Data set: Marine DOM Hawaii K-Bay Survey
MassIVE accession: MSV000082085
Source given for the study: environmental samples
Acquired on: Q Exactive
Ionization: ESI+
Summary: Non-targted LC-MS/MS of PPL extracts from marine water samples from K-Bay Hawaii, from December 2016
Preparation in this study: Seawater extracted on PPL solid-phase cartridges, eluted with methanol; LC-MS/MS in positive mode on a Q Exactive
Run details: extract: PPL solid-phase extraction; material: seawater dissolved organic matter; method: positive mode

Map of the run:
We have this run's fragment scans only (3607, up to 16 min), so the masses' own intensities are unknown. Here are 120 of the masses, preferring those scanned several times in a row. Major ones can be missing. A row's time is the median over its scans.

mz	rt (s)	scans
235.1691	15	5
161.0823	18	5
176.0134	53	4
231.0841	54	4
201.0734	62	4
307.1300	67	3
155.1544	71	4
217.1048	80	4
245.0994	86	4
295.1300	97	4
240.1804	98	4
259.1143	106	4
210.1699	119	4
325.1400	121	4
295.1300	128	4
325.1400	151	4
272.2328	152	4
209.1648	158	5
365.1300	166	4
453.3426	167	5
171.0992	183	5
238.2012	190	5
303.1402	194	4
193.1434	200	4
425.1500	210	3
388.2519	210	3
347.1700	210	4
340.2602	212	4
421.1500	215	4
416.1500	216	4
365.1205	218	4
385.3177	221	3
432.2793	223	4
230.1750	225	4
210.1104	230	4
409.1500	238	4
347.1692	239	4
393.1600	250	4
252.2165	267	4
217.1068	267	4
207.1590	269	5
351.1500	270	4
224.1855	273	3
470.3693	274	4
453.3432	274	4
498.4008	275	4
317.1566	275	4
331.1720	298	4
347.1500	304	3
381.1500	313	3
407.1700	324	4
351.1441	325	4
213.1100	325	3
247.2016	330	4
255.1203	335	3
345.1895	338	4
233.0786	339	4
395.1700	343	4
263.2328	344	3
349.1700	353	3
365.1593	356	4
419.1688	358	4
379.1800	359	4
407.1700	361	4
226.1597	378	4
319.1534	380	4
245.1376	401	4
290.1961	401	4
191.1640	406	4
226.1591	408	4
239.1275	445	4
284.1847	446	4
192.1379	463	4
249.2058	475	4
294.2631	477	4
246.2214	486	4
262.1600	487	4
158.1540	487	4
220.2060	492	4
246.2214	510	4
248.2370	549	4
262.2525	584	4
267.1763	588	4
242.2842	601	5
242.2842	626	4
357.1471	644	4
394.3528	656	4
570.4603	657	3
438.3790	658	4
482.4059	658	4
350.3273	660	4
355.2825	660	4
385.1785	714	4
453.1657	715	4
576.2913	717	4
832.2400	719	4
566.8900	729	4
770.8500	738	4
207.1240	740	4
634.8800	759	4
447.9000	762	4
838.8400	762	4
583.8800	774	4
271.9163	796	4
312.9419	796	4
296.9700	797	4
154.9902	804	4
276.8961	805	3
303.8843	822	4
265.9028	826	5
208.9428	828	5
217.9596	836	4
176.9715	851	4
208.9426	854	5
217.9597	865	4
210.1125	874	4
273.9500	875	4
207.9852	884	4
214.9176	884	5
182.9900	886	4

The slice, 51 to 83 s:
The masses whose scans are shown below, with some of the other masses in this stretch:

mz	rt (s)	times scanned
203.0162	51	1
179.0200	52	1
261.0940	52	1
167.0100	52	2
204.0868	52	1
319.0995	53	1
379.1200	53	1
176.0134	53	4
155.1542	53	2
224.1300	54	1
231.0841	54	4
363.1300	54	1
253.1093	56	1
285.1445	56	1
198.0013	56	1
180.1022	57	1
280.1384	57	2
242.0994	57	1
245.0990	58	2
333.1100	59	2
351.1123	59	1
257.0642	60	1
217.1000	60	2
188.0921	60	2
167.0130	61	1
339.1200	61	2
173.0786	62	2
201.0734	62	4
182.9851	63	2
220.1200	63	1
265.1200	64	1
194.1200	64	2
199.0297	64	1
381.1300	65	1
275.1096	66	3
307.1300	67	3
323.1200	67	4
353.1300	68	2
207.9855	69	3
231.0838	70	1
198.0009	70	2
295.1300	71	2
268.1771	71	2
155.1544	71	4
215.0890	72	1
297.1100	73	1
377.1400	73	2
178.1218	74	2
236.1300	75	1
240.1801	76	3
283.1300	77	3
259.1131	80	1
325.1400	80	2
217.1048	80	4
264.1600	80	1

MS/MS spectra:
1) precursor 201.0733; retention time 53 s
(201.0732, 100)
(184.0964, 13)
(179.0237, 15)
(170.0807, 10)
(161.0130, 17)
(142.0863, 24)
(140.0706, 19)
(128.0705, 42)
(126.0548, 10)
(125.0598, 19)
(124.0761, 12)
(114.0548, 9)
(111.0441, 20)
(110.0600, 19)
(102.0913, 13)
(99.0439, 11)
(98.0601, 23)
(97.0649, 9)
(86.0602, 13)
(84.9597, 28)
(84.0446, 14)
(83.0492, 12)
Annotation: Best ion formula, uncertain: C7H14NaO5+. This spectrum alone may not be enough to confirm it. Much of the strong signal is not assigned to this ion.

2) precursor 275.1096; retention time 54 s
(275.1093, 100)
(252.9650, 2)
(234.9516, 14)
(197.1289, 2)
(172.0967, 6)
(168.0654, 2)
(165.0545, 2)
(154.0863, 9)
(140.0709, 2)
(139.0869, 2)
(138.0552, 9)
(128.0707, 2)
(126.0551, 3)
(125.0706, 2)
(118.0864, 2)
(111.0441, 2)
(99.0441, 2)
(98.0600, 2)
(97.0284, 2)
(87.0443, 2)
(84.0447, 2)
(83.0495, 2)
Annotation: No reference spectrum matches. No confident formula. By mass alone: 118.0864 C5H12NO2+, 87.0443 C4H7O2+.

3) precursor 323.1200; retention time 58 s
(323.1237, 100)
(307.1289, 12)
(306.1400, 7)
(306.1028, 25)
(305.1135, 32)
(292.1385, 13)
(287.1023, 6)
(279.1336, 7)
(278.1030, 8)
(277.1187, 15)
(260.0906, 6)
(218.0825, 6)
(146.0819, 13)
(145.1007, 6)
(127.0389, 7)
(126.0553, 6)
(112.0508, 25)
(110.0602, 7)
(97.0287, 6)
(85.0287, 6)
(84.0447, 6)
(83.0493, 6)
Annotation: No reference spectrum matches. No confident formula. By mass alone: 146.0819 C6H12NO3+, 145.1007 C11H13+, 85.0287 C4H5O2+, 84.0447 C4H6NO+.

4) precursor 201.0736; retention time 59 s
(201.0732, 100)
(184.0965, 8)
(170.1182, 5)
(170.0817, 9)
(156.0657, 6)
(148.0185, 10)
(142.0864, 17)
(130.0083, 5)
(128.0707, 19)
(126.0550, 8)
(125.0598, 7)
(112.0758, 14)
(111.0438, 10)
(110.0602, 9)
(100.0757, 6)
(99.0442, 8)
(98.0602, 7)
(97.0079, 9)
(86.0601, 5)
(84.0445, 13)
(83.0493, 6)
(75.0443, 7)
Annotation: Best ion formula, uncertain: C7H14NaO5+.

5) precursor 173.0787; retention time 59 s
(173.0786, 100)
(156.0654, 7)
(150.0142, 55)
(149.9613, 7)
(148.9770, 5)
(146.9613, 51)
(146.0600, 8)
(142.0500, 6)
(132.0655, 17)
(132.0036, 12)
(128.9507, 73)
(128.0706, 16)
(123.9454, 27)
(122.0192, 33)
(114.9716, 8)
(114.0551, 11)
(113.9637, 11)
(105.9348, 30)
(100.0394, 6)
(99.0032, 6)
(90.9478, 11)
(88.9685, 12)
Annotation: The ion is C6H14NaO4+. This ion alone may not settle the call. Much of the strong signal is not assigned to this ion.

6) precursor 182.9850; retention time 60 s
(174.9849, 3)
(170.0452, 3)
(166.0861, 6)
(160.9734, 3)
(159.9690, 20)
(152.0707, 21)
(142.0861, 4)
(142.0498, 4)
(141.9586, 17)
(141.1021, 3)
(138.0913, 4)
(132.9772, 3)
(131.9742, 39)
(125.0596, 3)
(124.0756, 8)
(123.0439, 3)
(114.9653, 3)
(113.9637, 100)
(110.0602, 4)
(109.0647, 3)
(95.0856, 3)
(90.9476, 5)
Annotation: Reads as inorganic or metal-containing ion. This scan alone may not settle the call. Confidence 0.78.

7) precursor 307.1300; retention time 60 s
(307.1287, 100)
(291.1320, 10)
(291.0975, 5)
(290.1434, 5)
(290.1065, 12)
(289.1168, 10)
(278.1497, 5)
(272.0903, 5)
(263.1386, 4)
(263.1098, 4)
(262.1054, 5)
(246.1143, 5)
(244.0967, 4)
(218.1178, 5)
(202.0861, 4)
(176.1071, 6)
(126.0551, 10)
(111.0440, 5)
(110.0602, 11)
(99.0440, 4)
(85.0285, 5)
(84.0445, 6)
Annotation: Best ion formula, uncertain: C15H19N2O5+. This spectrum alone may not be enough to confirm it. Confidence 0.67.
Peak formulas, by exact mass: 84.0445 C4H6NO+; 85.0285 C4H5O2+; 99.0440 C5H7O2+; 110.0602 C6H8NO+ (loss of C9H11NO4); 111.0440 C6H7O2+ (loss of C9H12N2O3); 126.0551 C6H8NO2+ (loss of C9H11NO3); 176.1071 C11H14NO+ (loss of C4H5NO4); 202.0861 C12H12NO2+ (loss of C3H7NO3); 218.1178 C13H16NO2+ (loss of C2H3NO3); 244.0967 C14H14NO3+ (loss of CH5NO2); 246.1143 C14H16NO3+ (loss of CH3NO2); 263.1386 C14H19N2O3+ (loss of CO2); 272.0903 C15H14NO4+ (loss of H2O + NH3); 289.1168 C15H17N2O4+ (loss of H2O); 291.0975 C14H15N2O5+ (loss of CH4); 307.1287 C15H19N2O5+ precursor

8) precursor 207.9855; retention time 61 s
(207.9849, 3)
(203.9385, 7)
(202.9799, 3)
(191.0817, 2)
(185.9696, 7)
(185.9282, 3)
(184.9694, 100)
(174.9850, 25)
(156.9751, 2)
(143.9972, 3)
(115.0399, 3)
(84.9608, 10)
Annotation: Reads as inorganic or metal-containing ion. Confidence 0.80.

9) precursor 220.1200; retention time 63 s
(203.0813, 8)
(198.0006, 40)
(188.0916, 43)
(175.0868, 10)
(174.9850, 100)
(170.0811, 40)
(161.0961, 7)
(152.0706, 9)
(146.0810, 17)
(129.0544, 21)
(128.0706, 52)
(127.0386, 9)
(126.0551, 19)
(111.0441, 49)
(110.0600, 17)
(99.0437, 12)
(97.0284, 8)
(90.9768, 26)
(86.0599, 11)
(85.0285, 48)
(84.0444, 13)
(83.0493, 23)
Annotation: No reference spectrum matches. No confident formula. By mass alone: 86.0599 C4H8NO+, 85.0285 C4H5O2+, 84.0444 C4H6NO+.

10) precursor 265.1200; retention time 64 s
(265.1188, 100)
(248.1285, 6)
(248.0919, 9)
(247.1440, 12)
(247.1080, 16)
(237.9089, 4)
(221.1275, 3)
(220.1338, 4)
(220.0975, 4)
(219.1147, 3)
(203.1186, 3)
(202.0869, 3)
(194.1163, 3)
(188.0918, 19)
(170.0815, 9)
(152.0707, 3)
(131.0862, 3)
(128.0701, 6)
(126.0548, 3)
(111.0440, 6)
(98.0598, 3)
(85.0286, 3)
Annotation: Best ion formula, uncertain: C13H17N2O4+. Confidence 0.78.
Peak formulas, by exact mass: 85.0286 C4H5O2+ (loss of C9H12N2O2); 98.0598 C5H8NO+ (loss of C8H9NO3); 111.0440 C6H7O2+ (loss of C7H10N2O2); 126.0548 C6H8NO2+ (loss of C7H9NO2); 128.0701 C6H10NO2+ (loss of C7H7NO2); 131.0862 C10H11+ (loss of C3H6N2O4); 152.0707 C8H10NO2+ (loss of C5H7NO2); 170.0815 C8H12NO3+ (loss of C5H5NO); 188.0918 C8H14NO4+ (loss of C5H3N); 202.0869 C12H12NO2+ (loss of CH5NO2); 203.1186 C12H15N2O+ (loss of CH2O3); 220.0975 C12H14NO3+ (loss of CH3NO); 221.1275 C12H17N2O2+ (loss of CO2); 247.1080 C13H15N2O3+ (loss of H2O); 248.0919 C13H14NO4+ (loss of NH3); 265.1188 C13H17N2O4+ precursor

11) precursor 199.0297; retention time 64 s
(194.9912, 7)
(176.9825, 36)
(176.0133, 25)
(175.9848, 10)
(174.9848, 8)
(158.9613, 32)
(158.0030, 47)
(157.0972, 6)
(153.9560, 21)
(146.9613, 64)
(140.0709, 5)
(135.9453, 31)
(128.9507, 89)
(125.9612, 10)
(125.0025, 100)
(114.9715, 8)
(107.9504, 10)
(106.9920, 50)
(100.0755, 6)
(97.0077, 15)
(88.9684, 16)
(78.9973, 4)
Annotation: Reads as inorganic or metal-containing ion. Confidence 0.80.

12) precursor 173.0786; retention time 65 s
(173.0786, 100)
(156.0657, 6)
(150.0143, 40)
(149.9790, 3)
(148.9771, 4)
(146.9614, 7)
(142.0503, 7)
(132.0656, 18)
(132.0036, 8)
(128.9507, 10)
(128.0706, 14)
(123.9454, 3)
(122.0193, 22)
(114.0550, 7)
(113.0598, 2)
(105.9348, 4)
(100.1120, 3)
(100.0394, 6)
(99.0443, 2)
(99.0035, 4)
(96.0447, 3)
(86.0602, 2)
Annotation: Best ion formula, uncertain: C6H14NaO4+. This ion alone may not settle the call. Much of the strong signal is not assigned to this ion.

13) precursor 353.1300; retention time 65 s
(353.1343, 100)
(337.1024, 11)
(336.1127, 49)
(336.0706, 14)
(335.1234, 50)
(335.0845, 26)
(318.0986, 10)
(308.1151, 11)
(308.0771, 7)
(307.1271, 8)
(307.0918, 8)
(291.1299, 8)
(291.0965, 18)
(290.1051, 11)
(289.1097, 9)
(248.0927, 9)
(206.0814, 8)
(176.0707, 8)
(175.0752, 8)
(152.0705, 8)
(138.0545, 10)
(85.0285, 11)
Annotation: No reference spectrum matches. No confident formula. By mass alone: 85.0285 C4H5O2+.

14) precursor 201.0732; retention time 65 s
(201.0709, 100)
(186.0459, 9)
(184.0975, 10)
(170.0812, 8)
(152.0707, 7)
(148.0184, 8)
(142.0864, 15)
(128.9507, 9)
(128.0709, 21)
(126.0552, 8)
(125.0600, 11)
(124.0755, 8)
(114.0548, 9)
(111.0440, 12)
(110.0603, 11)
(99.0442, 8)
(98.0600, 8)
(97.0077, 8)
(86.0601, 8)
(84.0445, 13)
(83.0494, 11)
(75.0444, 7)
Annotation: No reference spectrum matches. No confident formula. By mass alone: 84.0445 C4H6NO+, 75.0444 C3H7O2+.

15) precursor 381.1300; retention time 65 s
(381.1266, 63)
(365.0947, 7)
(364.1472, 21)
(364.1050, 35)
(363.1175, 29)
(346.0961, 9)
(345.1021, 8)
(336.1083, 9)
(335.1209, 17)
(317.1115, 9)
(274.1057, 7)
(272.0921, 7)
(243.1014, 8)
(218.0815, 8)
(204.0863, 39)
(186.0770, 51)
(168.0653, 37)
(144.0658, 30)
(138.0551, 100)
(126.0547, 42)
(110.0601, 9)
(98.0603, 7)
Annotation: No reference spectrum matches. Candidate ion formulas, none certain: C17H21N2O8+, score 0.74; C18H22FN2O4S+, score 0.20. If right, neutral C17H20N2O8, [M+H]+. Under C17H21N2O8+: fragments: 364.1050 C17H18NO8+, 363.1175 C17H19N2O7+, 336.1083 C16H18NO7+, 317.1115 C16H17N2O5+, 274.1057 C15H16NO4+, 272.0921 C15H14NO4+, 243.1014 C15H15O3+, 218.0815 C12H12NO3+, 204.0863 C8H14NO5+, 186.0770 C8H12NO4+, 168.0653 C8H10NO3+, 144.0658 C6H10NO3+, 138.0551 C7H8NO2+, 126.0547 C6H8NO2+, 110.0601 C6H8NO+, 98.0603 C5H8NO+. Precursor loses NH3 to 364.1050.

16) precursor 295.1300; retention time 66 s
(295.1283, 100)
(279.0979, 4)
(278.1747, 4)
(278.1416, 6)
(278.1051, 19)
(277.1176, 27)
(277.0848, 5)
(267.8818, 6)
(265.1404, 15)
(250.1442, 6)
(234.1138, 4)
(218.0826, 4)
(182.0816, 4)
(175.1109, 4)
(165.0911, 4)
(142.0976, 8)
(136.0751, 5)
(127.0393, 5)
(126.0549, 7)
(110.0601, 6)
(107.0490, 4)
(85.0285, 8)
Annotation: Best ion formula, uncertain: C14H19N2O5+. This scan alone may not settle the call. Confidence 0.69.
Peak formulas, by exact mass: 85.0285 C4H5O2+; 107.0490 C7H7O+ (loss of C7H12N2O4); 110.0601 C6H8NO+ (loss of C8H11NO4); 126.0549 C6H8NO2+ (loss of C8H11NO3); 127.0393 C6H7O3+ (loss of C8H12N2O2); 136.0751 C8H10NO+ (loss of C6H9NO4); 165.0911 C10H13O2+ (loss of C4H6N2O3); 175.1109 C12H15O+ (loss of C2H4N2O4); 182.0816 C9H12NO3+ (loss of C5H7NO2); 218.0826 C12H12NO3+ (loss of C2H7NO2); 234.1138 C13H16NO3+ (loss of CH3NO2); 277.1176 C14H17N2O4+ (loss of H2O); 279.0979 C13H15N2O5+ (loss of CH4); 295.1283 C14H19N2O5+ precursor

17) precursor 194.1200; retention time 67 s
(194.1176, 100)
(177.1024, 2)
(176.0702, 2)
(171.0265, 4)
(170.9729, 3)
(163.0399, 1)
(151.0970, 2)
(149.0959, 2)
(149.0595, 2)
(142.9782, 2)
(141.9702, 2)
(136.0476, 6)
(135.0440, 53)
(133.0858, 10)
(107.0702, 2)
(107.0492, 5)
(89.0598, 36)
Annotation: The ion is C11H16NO2+. Confidence 0.92.
Peak formulas, by exact mass: 107.0492 C7H7O+ (loss of C4H9NO); 135.0440 C8H7O2+ (loss of C3H9N); 149.0595 C9H9O2+ (loss of C2H7N); 194.1176 C11H16NO2+ precursor

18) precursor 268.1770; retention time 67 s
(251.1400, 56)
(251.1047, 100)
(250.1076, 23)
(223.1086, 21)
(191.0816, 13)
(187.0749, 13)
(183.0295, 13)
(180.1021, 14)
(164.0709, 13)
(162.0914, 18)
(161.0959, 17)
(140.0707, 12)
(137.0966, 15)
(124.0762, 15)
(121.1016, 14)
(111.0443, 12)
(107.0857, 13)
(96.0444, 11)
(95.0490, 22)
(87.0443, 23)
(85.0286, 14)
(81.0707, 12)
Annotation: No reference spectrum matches. No confident formula. By mass alone: 121.1016 C9H13+, 107.0857 C8H11+.

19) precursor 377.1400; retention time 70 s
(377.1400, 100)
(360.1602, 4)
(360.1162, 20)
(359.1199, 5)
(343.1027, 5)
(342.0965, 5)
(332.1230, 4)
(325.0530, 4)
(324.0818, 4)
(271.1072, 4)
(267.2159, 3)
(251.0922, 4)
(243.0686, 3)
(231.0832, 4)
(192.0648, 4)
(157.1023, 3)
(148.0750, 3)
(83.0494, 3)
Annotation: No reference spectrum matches. Candidate ion formulas, none certain: C19H23FN2O3P+, score 0.53. If right, neutral C19H22FN2O3P, [M+H]+. By mass alone: 157.1023 C12H13+.

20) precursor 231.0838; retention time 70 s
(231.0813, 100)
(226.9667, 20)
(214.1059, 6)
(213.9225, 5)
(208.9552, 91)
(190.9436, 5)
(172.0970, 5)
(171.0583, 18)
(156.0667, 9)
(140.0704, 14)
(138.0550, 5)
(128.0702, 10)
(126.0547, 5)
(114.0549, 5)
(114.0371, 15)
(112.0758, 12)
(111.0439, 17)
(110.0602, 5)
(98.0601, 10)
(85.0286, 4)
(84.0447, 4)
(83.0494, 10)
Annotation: Reads as inorganic or metal-containing ion. This scan alone may not settle the call. Confidence 0.78.

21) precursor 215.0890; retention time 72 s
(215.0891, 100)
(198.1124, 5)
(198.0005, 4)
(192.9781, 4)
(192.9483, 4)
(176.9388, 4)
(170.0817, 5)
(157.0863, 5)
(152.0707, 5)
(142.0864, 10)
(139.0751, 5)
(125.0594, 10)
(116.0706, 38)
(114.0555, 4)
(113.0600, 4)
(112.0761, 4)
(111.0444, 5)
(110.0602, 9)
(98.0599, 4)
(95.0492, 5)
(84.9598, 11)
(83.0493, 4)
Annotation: Best ion formula, uncertain: C8H16NaO5+. This scan alone may not settle the call.

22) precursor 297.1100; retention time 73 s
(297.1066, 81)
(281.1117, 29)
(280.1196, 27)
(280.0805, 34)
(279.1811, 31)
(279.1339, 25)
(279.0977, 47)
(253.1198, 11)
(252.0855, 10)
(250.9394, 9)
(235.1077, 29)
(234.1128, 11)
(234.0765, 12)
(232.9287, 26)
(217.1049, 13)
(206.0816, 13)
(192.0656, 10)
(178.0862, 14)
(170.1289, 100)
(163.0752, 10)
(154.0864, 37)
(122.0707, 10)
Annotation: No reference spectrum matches. No confident formula. Precursor loses CO2 to 253.1198. By mass alone: 122.0707 C6H8N3+.

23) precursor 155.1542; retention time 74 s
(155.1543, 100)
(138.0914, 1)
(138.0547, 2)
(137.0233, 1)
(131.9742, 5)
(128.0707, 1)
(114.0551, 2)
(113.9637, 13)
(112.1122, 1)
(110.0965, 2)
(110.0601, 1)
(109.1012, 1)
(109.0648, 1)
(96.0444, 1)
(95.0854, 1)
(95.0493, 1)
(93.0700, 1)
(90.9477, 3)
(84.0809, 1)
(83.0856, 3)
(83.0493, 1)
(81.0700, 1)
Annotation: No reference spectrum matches. No confident formula. Precursor loses C2H7N to 110.0965. By mass alone: 112.1122 C7H14N+, 110.0965 C7H12N+, 109.1012 C8H13+, 95.0854 C7H11+, 84.0809 C5H10N+, 83.0856 C6H11+, 81.0700 C6H9+.

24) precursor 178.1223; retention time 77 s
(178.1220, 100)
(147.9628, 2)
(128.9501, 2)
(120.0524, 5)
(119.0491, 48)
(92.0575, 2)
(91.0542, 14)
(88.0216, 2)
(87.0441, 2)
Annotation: The ion is C11H16NO+. Confidence 1.00.
Peak formulas, by exact mass: 91.0542 C7H7+ (loss of C4H9NO); 119.0491 C8H7O+ (loss of C3H9N); 178.1220 C11H16NO+ precursor

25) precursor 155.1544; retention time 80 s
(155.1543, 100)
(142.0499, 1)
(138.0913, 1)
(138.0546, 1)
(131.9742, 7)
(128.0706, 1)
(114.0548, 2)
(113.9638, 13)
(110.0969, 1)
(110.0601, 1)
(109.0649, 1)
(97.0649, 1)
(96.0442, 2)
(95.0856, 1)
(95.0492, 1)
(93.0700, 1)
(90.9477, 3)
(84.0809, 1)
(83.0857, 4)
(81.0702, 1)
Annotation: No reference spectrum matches. No confident formula. By mass alone: 110.0969 C7H12N+, 95.0856 C7H11+, 84.0809 C5H10N+, 83.0857 C6H11+, 81.0702 C6H9+.

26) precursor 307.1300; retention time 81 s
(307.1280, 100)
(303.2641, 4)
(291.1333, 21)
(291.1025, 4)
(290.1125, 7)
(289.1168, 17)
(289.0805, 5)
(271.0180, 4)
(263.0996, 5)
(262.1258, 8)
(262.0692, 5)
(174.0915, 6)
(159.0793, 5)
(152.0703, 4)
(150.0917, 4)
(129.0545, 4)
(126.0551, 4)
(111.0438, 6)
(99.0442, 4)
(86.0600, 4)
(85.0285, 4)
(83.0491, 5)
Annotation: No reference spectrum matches. No confident formula. By mass alone: 86.0600 C4H8NO+, 85.0285 C4H5O2+.

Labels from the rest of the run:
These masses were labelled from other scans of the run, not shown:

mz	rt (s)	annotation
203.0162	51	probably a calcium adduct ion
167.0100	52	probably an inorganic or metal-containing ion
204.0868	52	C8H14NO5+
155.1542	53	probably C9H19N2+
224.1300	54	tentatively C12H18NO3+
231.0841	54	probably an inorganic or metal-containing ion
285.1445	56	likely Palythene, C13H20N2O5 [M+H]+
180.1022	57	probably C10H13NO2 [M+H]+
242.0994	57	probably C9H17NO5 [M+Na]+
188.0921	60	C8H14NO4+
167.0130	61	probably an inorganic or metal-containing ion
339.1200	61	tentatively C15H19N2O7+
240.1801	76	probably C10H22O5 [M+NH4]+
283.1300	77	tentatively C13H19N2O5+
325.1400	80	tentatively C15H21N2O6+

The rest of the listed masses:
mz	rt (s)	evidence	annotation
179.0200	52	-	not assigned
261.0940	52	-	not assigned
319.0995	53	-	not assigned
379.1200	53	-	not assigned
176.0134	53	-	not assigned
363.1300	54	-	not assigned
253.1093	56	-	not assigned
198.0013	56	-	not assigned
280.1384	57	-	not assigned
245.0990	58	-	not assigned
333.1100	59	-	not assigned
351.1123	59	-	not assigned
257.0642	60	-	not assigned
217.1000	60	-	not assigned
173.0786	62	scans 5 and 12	probably C6H14NaO4+ (the spectrum may be mixed)
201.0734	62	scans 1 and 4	tentatively C7H14NaO5+ (the spectrum may be mixed)
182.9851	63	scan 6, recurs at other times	probably an inorganic or metal-containing ion (perhaps background, or a peak's tail)
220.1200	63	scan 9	not assigned
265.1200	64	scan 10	tentatively C13H17N2O4+
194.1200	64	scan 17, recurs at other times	C11H16NO2+ (perhaps background, or a peak's tail)
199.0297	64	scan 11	probably an inorganic or metal-containing ion
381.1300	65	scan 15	not assigned
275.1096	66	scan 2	not assigned
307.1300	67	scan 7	tentatively C15H19N2O5+
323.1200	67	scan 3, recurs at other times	not assigned (perhaps background, or a peak's tail)
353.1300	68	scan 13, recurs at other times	not assigned (perhaps background, or a peak's tail)
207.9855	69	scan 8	probably an inorganic or metal-containing ion
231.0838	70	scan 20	probably an inorganic or metal-containing ion
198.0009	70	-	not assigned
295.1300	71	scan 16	tentatively C14H19N2O5+
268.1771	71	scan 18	not assigned
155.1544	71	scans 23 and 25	not assigned
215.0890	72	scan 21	tentatively C8H16NaO5+
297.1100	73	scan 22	not assigned
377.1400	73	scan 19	not assigned
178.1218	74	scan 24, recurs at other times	C11H16NO+ (perhaps background, or a peak's tail)
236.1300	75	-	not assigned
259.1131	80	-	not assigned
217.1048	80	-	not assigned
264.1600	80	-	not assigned